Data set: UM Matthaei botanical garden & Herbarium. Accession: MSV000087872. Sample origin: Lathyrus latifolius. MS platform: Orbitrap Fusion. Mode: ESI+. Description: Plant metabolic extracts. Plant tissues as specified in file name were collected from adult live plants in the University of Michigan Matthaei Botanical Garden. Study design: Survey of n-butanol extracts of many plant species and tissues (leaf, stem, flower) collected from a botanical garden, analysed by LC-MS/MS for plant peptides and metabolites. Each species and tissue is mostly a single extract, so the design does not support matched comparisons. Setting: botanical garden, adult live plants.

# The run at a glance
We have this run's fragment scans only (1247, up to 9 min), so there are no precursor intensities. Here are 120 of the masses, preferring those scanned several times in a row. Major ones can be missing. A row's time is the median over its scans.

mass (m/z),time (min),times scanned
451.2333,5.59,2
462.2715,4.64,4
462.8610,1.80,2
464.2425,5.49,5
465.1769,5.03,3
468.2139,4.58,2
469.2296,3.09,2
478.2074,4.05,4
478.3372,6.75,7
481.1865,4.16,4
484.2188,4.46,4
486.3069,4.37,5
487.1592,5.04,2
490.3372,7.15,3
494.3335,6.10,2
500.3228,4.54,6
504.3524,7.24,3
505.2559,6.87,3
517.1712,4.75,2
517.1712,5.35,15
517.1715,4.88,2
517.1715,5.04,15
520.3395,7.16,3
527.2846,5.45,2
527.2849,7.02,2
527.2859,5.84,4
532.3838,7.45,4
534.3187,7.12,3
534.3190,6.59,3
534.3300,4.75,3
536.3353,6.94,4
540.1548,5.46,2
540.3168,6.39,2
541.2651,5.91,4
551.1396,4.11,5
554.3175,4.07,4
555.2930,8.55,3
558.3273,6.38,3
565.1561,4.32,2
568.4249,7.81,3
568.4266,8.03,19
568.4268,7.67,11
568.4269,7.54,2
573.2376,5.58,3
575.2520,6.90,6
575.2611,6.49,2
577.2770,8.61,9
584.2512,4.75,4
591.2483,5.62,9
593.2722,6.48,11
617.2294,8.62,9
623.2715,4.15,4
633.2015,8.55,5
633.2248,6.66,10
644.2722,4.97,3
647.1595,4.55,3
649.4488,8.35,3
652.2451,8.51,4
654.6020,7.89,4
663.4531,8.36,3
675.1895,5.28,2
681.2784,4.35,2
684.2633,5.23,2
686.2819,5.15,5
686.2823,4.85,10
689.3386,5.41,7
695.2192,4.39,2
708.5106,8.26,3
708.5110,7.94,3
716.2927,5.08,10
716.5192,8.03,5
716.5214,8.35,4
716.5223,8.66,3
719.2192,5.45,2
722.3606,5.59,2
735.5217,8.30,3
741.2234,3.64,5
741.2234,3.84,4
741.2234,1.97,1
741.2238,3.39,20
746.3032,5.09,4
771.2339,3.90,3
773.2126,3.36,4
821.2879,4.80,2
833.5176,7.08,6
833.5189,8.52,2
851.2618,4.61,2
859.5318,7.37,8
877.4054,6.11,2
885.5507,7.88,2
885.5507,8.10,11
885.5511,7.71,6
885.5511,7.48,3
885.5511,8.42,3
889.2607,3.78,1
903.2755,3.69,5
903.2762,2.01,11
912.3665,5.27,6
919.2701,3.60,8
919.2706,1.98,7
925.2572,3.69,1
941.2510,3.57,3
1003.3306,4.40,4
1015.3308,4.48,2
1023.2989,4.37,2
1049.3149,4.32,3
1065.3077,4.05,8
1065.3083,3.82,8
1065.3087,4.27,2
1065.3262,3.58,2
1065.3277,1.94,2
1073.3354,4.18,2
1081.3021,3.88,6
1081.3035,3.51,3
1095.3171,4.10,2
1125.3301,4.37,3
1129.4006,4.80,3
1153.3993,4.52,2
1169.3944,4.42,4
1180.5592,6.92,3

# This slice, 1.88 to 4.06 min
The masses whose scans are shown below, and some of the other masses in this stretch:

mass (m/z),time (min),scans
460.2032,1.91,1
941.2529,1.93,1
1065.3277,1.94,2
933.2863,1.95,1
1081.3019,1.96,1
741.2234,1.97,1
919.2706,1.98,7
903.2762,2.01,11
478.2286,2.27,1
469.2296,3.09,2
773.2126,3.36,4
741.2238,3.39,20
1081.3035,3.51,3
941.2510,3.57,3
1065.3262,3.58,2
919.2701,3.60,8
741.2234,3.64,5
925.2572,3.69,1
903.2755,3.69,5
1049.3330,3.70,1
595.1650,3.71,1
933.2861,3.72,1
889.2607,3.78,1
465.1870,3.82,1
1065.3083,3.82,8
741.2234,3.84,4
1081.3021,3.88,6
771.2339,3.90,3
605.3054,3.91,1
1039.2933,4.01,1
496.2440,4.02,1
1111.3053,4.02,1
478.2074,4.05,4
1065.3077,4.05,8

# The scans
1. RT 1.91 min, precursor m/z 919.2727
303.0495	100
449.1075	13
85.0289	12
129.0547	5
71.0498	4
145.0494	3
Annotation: [M+H]+ of C39H50O25; a weak lead is CC1OC(OCC2OC(OC3C(Oc4c(-c5ccc(O)c(O)c5)oc5cc(OC6OC(C)C(O)C(O)C6O)cc(O)c5c4=O)OC(CO)C(O)C3O)C(O)C(O)C2O)C(O)C(O)C1O or something close to it. Class: Flavonoids.
Candidates for C39H50O25 [M+H]+, with the chance of each: CC1OC(OCC2OC(OC3C(Oc4c(-c5ccc(O)c(O)c5)oc5cc(OC6OC(C)C(O)C(O)C6O)cc(O)c5c4=O)OC(CO)C(O)C3O)C(O)C(O)C2O)C(O)C(O)C1O 0.14; CC1OC(OCC2OC(Oc3c(-c4ccc(O)c(O)c4)oc4cc(OC5OC(C)C(O)C(O)C5O)cc(O)c4c3=O)C(OC3OC(CO)C(O)C(O)C3O)C(O)C2O)C(O)C(O)C1O 0.05; Quercetin 3-(glucosyl-(1->4)-rhamnoside) 7-rutinoside, CC1OC(OCC2OC(Oc3cc(O)c4c(=O)c(OC5OC(C)C(OC6OC(CO)C(O)C(O)C6O)C(O)C5O)c(-c5ccc(O)c(O)c5)oc4c3)C(O)C(O)C2O)C(O)C(O)C1O 0.05; CC1OC(Oc2cc(O)c3c(=O)c(OC4OC(COC5OC(C)C(O)C(OC6OC(CO)C(O)C(O)C6O)C5O)C(O)C(O)C4O)c(-c4ccc(O)c(O)c4)oc3c2)C(O)C(O)C1O (in silico) 0.05; CC1OC(Oc2cc(O)c3c(=O)c(OC4OC(COC5OC(CO)C(O)C(O)C5O)C(O)C(O)C4OC4OC(C)C(O)C(O)C4O)c(-c4ccc(O)c(O)c4)oc3c2)C(O)C(O)C1O (in silico) 0.05; none of these 0.66
Fragment ions: 71.0498 = C4H7O+; 85.0289 = C4H5O2+; 129.0547 = C6H9O3+; 303.0495 = C15H11O7+; 449.1075 = C21H21O11+

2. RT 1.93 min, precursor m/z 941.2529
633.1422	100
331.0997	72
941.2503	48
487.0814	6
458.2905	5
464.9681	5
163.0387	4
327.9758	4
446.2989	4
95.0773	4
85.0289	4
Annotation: Elutes with scan 1, and the two masses fit one molecule, C39H50O25, as [M+H]+ there and [M+Na]+ here. The ion is then C39H50NaO25+.
Candidates for C39H50O25 [M+Na]+, with the chance of each: CC1OC(OCC2OC(Oc3c(-c4ccc(O)c(O)c4)oc4cc(OC5OC(CO)C(O)C(O)C5OC5OC(C)C(O)C(O)C5O)cc(O)c4c3=O)C(O)C(O)C2O)C(O)C(O)C1O (in silico) 0.13; Quercetin 3-(glucosyl-(1->4)-rhamnoside) 7-rutinoside, CC1OC(OCC2OC(Oc3cc(O)c4c(=O)c(OC5OC(C)C(OC6OC(CO)C(O)C(O)C6O)C(O)C5O)c(-c5ccc(O)c(O)c5)oc4c3)C(O)C(O)C2O)C(O)C(O)C1O 0.08; none of these 0.79
Fragment ions: 163.0387 = C9H7O3+; 331.0997 = C12H20NaO9+; 633.1422 = C27H30NaO16+; 941.2503 = precursor

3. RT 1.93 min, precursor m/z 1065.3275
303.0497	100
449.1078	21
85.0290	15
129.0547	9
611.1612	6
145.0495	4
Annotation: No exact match. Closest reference: a known compound, CC1OC(OCC2OC(Oc3c(-c4ccc(O)c(O)c4)oc4cc(O)cc(O)c4c3=O)C(OC3OC(C)C(O)C(OC4OC(CO)C(O)C(O)C4O)C3O)C(O)C2O)C(O)C(O)C1O ([M+H]+ 919.2714), shifted by +146.0579 (+C6H10O4). That gives C45H60O29 ([M+H]+). The scaffold is a hypothesis.
Fragment ions: 85.0290 = C4H5O2+; 129.0547 = C6H9O3+; 145.0495 = C6H9O4+; 303.0497 = C15H11O7+; 449.1078 = C21H21O11+; 611.1612 = C27H31O16+

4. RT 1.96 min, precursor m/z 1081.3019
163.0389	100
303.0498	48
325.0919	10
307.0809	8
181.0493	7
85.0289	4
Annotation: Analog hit: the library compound | CC1OC(OC2C(Oc3c(-c4ccc(O)cc4)oc4cc(OC5OC(CO)C(O)C(OC6OC(CO)C(O)C(O)C6O)C5OC(=O)C=Cc5ccc(O)cc5)cc(O)c4c3=O)OC(CO)C(O)C2O)C(O)C(O)C1O | [M+H]+ | delta +15.9949 | +O. Formula C48H56O28, [M+H]+. Suggests an extra oxygen (hydroxylated or oxidized form). The link is tentative.
Fragment ions: 85.0289 = C4H5O2+; 163.0389 = C9H7O3+; 181.0493 = C9H9O4+; 303.0498 = C15H11O7+; 307.0809 = C15H15O7+; 325.0919 = C15H17O8+

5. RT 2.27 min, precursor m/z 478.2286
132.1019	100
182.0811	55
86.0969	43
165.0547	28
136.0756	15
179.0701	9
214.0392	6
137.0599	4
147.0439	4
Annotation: Ion formula probably C21H36NO11+.
Fragment ions: 86.0969 = C5H12N+; 132.1019 = C6H14NO2+; 136.0756 = C8H10NO+; 165.0547 = C9H9O3+; 179.0701 = C10H11O3+; 182.0811 = C9H12NO3+

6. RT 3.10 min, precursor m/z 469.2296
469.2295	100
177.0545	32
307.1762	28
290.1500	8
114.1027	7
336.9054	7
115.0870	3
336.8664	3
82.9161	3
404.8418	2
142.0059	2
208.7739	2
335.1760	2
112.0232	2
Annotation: Likely formula C21H32N4O8 ([M+H]+, ion C21H33N4O8+).
Candidates for C21H32N4O8 [M+H]+, with the chance of each: COc1cc(C=CC(=O)NCCCCN=C(N)N)ccc1OC1OC(CO)C(O)C(O)C1O (in silico) 0.11; none of these 0.89
Fragment ions: 114.1027 = C5H12N3+; 115.0870 = C5H11N2O+; 177.0545 = C10H9O3+; 290.1500 = C15H20N3O3+ (loss of C6H13NO5); 469.2295 = precursor

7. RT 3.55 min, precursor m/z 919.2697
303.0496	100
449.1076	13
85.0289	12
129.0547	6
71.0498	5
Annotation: [M+H]+ of C39H50O25; a weak lead is CC1OC(OCC2OC(OC3C(Oc4c(-c5ccc(O)c(O)c5)oc5cc(OC6OC(C)C(O)C(O)C6O)cc(O)c5c4=O)OC(CO)C(O)C3O)C(O)C(O)C2O)C(O)C(O)C1O or something close to it.
Candidates for C39H50O25 [M+H]+, with the chance of each: CC1OC(OCC2OC(OC3C(Oc4c(-c5ccc(O)c(O)c5)oc5cc(OC6OC(C)C(O)C(O)C6O)cc(O)c5c4=O)OC(CO)C(O)C3O)C(O)C(O)C2O)C(O)C(O)C1O 0.14; CC1OC(OCC2OC(Oc3c(-c4ccc(O)c(O)c4)oc4cc(OC5OC(C)C(O)C(O)C5O)cc(O)c4c3=O)C(OC3OC(CO)C(O)C(O)C3O)C(O)C2O)C(O)C(O)C1O 0.05; Quercetin 3-(glucosyl-(1->4)-rhamnoside) 7-rutinoside, CC1OC(OCC2OC(Oc3cc(O)c4c(=O)c(OC5OC(C)C(OC6OC(CO)C(O)C(O)C6O)C(O)C5O)c(-c5ccc(O)c(O)c5)oc4c3)C(O)C(O)C2O)C(O)C(O)C1O 0.05; CC1OC(Oc2cc(O)c3c(=O)c(OC4OC(COC5OC(C)C(O)C(OC6OC(CO)C(O)C(O)C6O)C5O)C(O)C(O)C4O)c(-c4ccc(O)c(O)c4)oc3c2)C(O)C(O)C1O (in silico) 0.05; CC1OC(Oc2cc(O)c3c(=O)c(OC4OC(COC5OC(CO)C(O)C(O)C5O)C(O)C(O)C4OC4OC(C)C(O)C(O)C4O)c(-c4ccc(O)c(O)c4)oc3c2)C(O)C(O)C1O (in silico) 0.05; none of these 0.66
Fragment ions: 71.0498 = C4H7O+; 85.0289 = C4H5O2+; 129.0547 = C6H9O3+; 303.0496 = C15H11O7+; 449.1076 = C21H21O11+

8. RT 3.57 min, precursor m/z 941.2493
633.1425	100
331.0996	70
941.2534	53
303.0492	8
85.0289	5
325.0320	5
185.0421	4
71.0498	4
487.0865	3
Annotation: Elutes with scan 7, and the two masses fit one molecule, C39H50O25, as [M+H]+ there and [M+Na]+ here. So this ion is probably C39H50NaO25+.
Candidates for C39H50O25 [M+Na]+, with the chance of each: CC1OC(OCC2OC(Oc3c(-c4ccc(O)c(O)c4)oc4cc(OC5OC(CO)C(O)C(O)C5OC5OC(C)C(O)C(O)C5O)cc(O)c4c3=O)C(O)C(O)C2O)C(O)C(O)C1O (in silico) 0.13; Quercetin 3-(glucosyl-(1->4)-rhamnoside) 7-rutinoside, CC1OC(OCC2OC(Oc3cc(O)c4c(=O)c(OC5OC(C)C(OC6OC(CO)C(O)C(O)C6O)C(O)C5O)c(-c5ccc(O)c(O)c5)oc4c3)C(O)C(O)C2O)C(O)C(O)C1O 0.08; none of these 0.79
Fragment ions: 85.0289 = C4H5O2+; 325.0320 = C15H10NaO7+; 331.0996 = C12H20NaO9+; 633.1425 = C27H30NaO16+; 941.2534 = precursor

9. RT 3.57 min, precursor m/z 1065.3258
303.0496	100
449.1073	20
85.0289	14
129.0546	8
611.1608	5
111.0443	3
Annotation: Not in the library, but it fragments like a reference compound (CC1OC(OCC2OC(Oc3c(-c4ccc(O)c(O)c4)oc4cc(O)cc(O)c4c3=O)C(OC3OC(C)C(O)C(OC4OC(CO)C(O)C(O)C4O)C3O)C(O)C2O)C(O)C(O)C1O) offset by +146.0579 = +C6H10O4. That gives C45H60O29 ([M+H]+). The formula is firmer than the structure.
Fragment ions: 85.0289 = C4H5O2+; 111.0443 = C6H7O2+; 129.0546 = C6H9O3+; 303.0496 = C15H11O7+; 449.1073 = C21H21O11+; 611.1608 = C27H31O16+

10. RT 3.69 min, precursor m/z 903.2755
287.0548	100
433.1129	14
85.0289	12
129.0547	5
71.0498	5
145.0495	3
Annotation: Likely formula C39H50O24 ([M+H]+, ion C39H51O24+). Class: Flavonoids.
Candidates for C39H50O24 [M+H]+, with the chance of each: CC1OC(Oc2c(-c3ccc(O)cc3)oc3cc(OC4OC(C)C(O)C(O)C4OC4OC(CO)C(O)C(O)C4OC4OC(CO)C(O)C(O)C4O)cc(O)c3c2=O)C(O)C(O)C1O 0.13; CC1OC(OCC2OC(OC3C(Oc4c(-c5ccc(O)cc5)oc5cc(OC6OC(C)C(O)C(O)C6O)cc(O)c5c4=O)OC(CO)C(O)C3O)C(O)C(O)C2O)C(O)C(O)C1O 0.08; CC1OC(OC2C(O)C(C)OC(Oc3cc(O)c4c(=O)c(OC5OC(COC6OC(CO)C(O)C(O)C6O)C(O)C(O)C5O)c(-c5ccc(O)cc5)oc4c3)C2O)C(O)C(O)C1O 0.07; CC1OC(Oc2cc(O)c3c(=O)c(OC4OC(C)C(OC5OC(CO)C(O)C(O)C5O)C(O)C4O)c(-c4ccc(O)cc4)oc3c2)C(O)C(O)C1OC1OC(CO)C(O)C(O)C1O 0.04; none of these 0.68
Fragment ions: 71.0498 = C4H7O+; 85.0289 = C4H5O2+; 129.0547 = C6H9O3+; 287.0548 = C15H11O6+; 433.1129 = C21H21O10+

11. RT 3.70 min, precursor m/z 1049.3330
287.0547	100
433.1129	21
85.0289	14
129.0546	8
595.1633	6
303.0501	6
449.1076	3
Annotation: Likely formula C45H60O28 ([M+H]+, ion C45H61O28+). Class: Flavonoids.
Fragment ions: 85.0289 = C4H5O2+; 129.0546 = C6H9O3+; 287.0547 = C15H11O6+; 303.0501 = C15H11O7+; 433.1129 = C21H21O10+

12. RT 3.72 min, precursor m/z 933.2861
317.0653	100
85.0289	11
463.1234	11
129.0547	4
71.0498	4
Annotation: Likely formula C40H52O25 ([M+H]+, ion C40H53O25+). Class: Flavonoids.
Candidates for C40H52O25 [M+H]+, with the chance of each: COc1cc(-c2oc3cc(OC4OC(C)C(O)C(O)C4O)cc(O)c3c(=O)c2OC2OC(COC3OC(CO)C(O)C(O)C3O)C(O)C(O)C2OC2OC(C)C(O)C(O)C2O)ccc1O (in silico) 0.04; COc1cc(-c2oc3cc(OC4OC(C)C(O)C(O)C4O)cc(O)c3c(=O)c2OC2OC(COC3OC(C)C(O)C(O)C3O)C(O)C(O)C2OC2OC(CO)C(O)C(O)C2O)ccc1O (in silico) 0.04; COc1cc(-c2oc3cc(OC4OC(CO)C(O)C(O)C4O)cc(O)c3c(=O)c2OC2OC(COC3OC(C)C(O)C(O)C3O)C(O)C(O)C2OC2OC(C)C(O)C(O)C2O)ccc1O 0.03; none of these 0.89
Fragment ions: 71.0498 = C4H7O+; 85.0289 = C4H5O2+; 129.0547 = C6H9O3+; 317.0653 = C16H13O7+; 463.1234 = C22H23O11+

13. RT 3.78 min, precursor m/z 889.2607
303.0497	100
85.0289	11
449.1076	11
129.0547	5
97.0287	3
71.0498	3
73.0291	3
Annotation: [M+H]+ of C38H48O24; a weak lead is CC1OC(OCC2OC(Oc3c(-c4ccc(O)c(O)c4)oc4cc(OC5OC(C)C(O)C(O)C5O)cc(O)c4c3=O)C(OC3OCC(O)C(O)C3O)C(O)C2O)C(O)C(O)C1O or something close to it.
Fragment ions: 85.0289 = C4H5O2+; 129.0547 = C6H9O3+; 303.0497 = C15H11O7+; 449.1076 = C21H21O11+

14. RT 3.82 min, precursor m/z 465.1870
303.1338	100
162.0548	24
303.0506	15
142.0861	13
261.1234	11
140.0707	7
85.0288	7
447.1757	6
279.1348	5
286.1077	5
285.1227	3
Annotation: Ranked ion formulas (unconfirmed): C22H29N2O9+ 0.64. The first would be C22H28N2O9 as [M+H]+. If C22H29N2O9+: fragments: 447.1757 C22H27N2O8+, 303.1338 C16H19N2O4+, 303.0506 C15H11O7+, 286.1077 C16H16NO4+, 279.1348 C14H19N2O4+, 261.1234 C14H17N2O3+, 162.0548 C9H8NO2+, 142.0861 C7H12NO2+, 140.0707 C7H10NO2+, 85.0288 C4H5O2+. Precursor loses C6H10O5 to 303.1338.

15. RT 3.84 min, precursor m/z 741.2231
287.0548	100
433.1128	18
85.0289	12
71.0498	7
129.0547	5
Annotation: Likely formula C33H40O19 ([M+H]+, ion C33H41O19+). Class: Flavonoids.
Candidates for C33H40O19 [M+H]+, with the chance of each: Kaempferol-3-Glucoside-2''-Rhamnoside-7-Rhamnoside, CC1OC(Oc2cc(O)c3c(=O)c(OC4OC(CO)C(O)C(O)C4OC4OC(C)C(O)C(O)C4O)c(-c4ccc(O)cc4)oc3c2)C(O)C(O)C1O 0.16; CC1OC(Oc2cc(O)c3c(=O)c(OC4OC(C)C(O)C(O)C4OC4OC(CO)C(O)C(O)C4O)c(-c4ccc(O)cc4)oc3c2)C(O)C(O)C1O 0.10; CC1OC(Oc2c(-c3ccc(O)cc3)oc3cc(OC4OC(CO)C(O)C(O)C4OC4OC(C)C(O)C(O)C4O)cc(O)c3c2=O)C(O)C(O)C1O 0.09; CC1OC(Oc2cc(O)c3c(=O)c(OC4OC(C)C(OC5OC(CO)C(O)C(O)C5O)C(O)C4O)c(-c4ccc(O)cc4)oc3c2)C(O)C(O)C1O 0.08; none of these 0.57
Fragment ions: 71.0498 = C4H7O+; 85.0289 = C4H5O2+; 129.0547 = C6H9O3+; 287.0548 = C15H11O6+; 433.1128 = C21H21O10+

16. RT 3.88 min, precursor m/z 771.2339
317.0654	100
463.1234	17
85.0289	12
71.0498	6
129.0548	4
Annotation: [M+H]+ of C34H42O20; a weak lead is COc1cc(-c2oc3cc(OC4OC(COC5OC(C)C(O)C(O)C5O)C(O)C(O)C4O)cc(O)c3c(=O)c2OC2OC(C)C(O)C(O)C2O)ccc1O or something close to it. Class: Flavonoids.
Fragment ions: 71.0498 = C4H7O+; 85.0289 = C4H5O2+; 129.0548 = C6H9O3+; 317.0654 = C16H13O7+; 463.1234 = C22H23O11+

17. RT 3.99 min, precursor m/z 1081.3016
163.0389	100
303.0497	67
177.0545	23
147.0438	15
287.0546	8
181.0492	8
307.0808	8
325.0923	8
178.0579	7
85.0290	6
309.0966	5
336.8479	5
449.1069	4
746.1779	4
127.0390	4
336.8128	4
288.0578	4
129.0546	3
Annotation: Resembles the [M+H]+ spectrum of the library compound (CC1OC(OC2C(Oc3c(-c4ccc(O)cc4)oc4cc(OC5OC(CO)C(O)C(OC6OC(CO)C(O)C(O)C6O)C5OC(=O)C=Cc5ccc(O)cc5)cc(O)c4c3=O)OC(CO)C(O)C2O)C(O)C(O)C1O, m/z 1065.3082); the precursor differs by +O. Likely C48H56O28, observed as [M+H]+. The formula is firmer than the structure.
Fragment ions: 85.0290 = C4H5O2+; 127.0390 = C6H7O3+; 129.0546 = C6H9O3+; 147.0438 = C9H7O2+; 163.0389 = C9H7O3+; 181.0492 = C9H9O4+; 287.0546 = C15H11O6+; 303.0497 = C15H11O7+; 307.0808 = C15H15O7+; 309.0966 = C15H17O7+; 325.0923 = C15H17O8+; 449.1069 = C21H21O11+

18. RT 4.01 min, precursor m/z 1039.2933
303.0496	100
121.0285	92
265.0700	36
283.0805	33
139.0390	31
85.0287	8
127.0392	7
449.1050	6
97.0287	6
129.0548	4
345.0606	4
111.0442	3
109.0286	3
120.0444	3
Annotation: The ion is C46H55O27+.
Fragment ions: 85.0287 = C4H5O2+; 97.0287 = C5H5O2+; 121.0285 = C7H5O2+; 127.0392 = C6H7O3+; 129.0548 = C6H9O3+; 139.0390 = C7H7O3+; 265.0700 = C13H13O6+; 283.0805 = C13H15O7+; 303.0496 = C15H11O7+; 449.1050 = C28H17O6+

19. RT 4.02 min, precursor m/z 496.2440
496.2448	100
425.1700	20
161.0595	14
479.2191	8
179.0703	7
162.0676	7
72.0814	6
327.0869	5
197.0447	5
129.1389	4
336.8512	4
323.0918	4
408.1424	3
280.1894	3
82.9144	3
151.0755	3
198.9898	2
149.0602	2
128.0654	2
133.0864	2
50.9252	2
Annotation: Ion formula probably C27H34N3O6+.
Candidates for C27H33N3O6 [M+H]+, with the chance of each: COc1cc2cc(OC)c1C=CC(=O)NCCCCNCCCNC(=O)C=Cc1ccc(O)c(c1)O2 0.34; COc1ccc2cc1Oc1cc(cc(OC)c1O)C=CC(=O)NCCCCNCCCNC(=O)C=C2 0.12; none of these 0.54
Fragment ions: 72.0814 = C4H10N+; 129.1389 = C7H17N2+; 149.0602 = C9H9O2+; 151.0755 = C9H11O2+; 161.0595 = C10H9O2+; 162.0676 = C10H10O2+•; 179.0703 = C10H11O3+; 197.0447 = C9H9O5+; 323.0918 = C19H15O5+ (loss of C8H19N3O); 327.0869 = C18H15O6+ (loss of C9H19N3); 425.1700 = C23H25N2O6+ (loss of C4H9N); 479.2191 = C27H31N2O6+ (loss of NH3); 496.2448 = precursor

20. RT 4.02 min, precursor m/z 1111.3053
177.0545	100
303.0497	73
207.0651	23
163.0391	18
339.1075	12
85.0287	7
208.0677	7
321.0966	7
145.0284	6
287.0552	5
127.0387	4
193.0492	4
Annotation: The ion is C49H59O29+.
Fragment ions: 85.0287 = C4H5O2+; 127.0387 = C6H7O3+; 145.0284 = C9H5O2+; 163.0391 = C9H7O3+; 177.0545 = C10H9O3+; 207.0651 = C11H11O4+; 287.0552 = C15H11O6+; 303.0497 = C15H11O7+; 321.0966 = C16H17O7+; 339.1075 = C16H19O8+

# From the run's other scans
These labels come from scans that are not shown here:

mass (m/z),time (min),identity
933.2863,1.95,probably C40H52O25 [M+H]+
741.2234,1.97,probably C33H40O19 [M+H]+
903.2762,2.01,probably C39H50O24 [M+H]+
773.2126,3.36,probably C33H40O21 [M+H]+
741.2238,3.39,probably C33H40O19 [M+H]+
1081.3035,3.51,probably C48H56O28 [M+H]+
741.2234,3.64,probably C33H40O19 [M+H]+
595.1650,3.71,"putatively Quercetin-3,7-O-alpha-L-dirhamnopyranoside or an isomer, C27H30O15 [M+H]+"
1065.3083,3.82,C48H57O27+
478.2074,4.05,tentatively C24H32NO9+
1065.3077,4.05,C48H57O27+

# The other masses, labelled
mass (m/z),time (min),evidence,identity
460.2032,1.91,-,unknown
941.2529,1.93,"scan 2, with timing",probably [M+Na]+ of the molecule that gives 919.2706 (C39H50O25)
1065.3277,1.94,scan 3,probably C45H60O29 [M+H]+
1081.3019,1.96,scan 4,probably C48H56O28 [M+H]+
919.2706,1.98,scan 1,"tentatively CC1OC(OCC2OC(OC3C(Oc4c(-c5ccc(O)c(O)c5)oc5cc(OC6OC(C)C(O)C(O)C6O)cc(O)c5c4=O)OC(CO)C(O)C3O)C(O)C(O)C2O)C(O)C(O)C1O or an isomer, C39H50O25 [M+H]+"
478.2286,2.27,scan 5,tentatively C21H36NO11+
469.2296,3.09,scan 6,probably C21H32N4O8 [M+H]+
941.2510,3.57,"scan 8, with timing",probably [M+Na]+ of the molecule that gives 919.2701 (C39H50O25)
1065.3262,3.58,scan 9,probably C45H60O29 [M+H]+
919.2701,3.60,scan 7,"tentatively CC1OC(OCC2OC(OC3C(Oc4c(-c5ccc(O)c(O)c5)oc5cc(OC6OC(C)C(O)C(O)C6O)cc(O)c5c4=O)OC(CO)C(O)C3O)C(O)C(O)C2O)C(O)C(O)C1O or an isomer, C39H50O25 [M+H]+"
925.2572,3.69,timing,probably [M+Na]+ of the molecule that gives 903.2755 (C39H50O24)
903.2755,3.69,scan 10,probably C39H50O24 [M+H]+
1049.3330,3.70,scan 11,probably C45H60O28 [M+H]+
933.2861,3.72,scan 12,probably C40H52O25 [M+H]+
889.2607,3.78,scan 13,"tentatively CC1OC(OCC2OC(Oc3c(-c4ccc(O)c(O)c4)oc4cc(OC5OC(C)C(O)C(O)C5O)cc(O)c4c3=O)C(OC3OCC(O)C(O)C3O)C(O)C2O)C(O)C(O)C1O or an isomer, C38H48O24 [M+H]+"
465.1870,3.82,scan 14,unknown
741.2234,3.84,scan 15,probably C33H40O19 [M+H]+
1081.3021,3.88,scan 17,probably C48H56O28 [M+H]+
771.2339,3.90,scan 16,"tentatively COc1cc(-c2oc3cc(OC4OC(COC5OC(C)C(O)C(O)C5O)C(O)C(O)C4O)cc(O)c3c(=O)c2OC2OC(C)C(O)C(O)C2O)ccc1O or an isomer, C34H42O20 [M+H]+"
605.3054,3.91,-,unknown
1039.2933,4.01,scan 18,C46H55O27+
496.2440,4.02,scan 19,tentatively C27H34N3O6+
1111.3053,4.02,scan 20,C49H59O29+

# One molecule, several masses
- At 1.98 min, 2 masses probably come from one molecule, tentatively CC1OC(OCC2OC(OC3C(Oc4c(-c5ccc(O)c(O)c5)oc5cc(OC6OC(C)C(O)C(O)C6O)cc(O)c5c4=O)OC(CO)C(O)C3O)C(O)C(O)C2O)C(O)C(O)C1O or an isomer (C39H50O25): 919.2706 [M+H]+ and 941.2529 [M+Na]+.
- At 3.60 min, 2 masses probably come from one molecule, tentatively CC1OC(OCC2OC(OC3C(Oc4c(-c5ccc(O)c(O)c5)oc5cc(OC6OC(C)C(O)C(O)C6O)cc(O)c5c4=O)OC(CO)C(O)C3O)C(O)C(O)C2O)C(O)C(O)C1O or an isomer (C39H50O25): 919.2701 [M+H]+ and 941.2510 [M+Na]+.
- At 3.69 min, 2 masses probably come from one molecule, C39H50O24: 903.2755 [M+H]+ and 925.2572 [M+Na]+.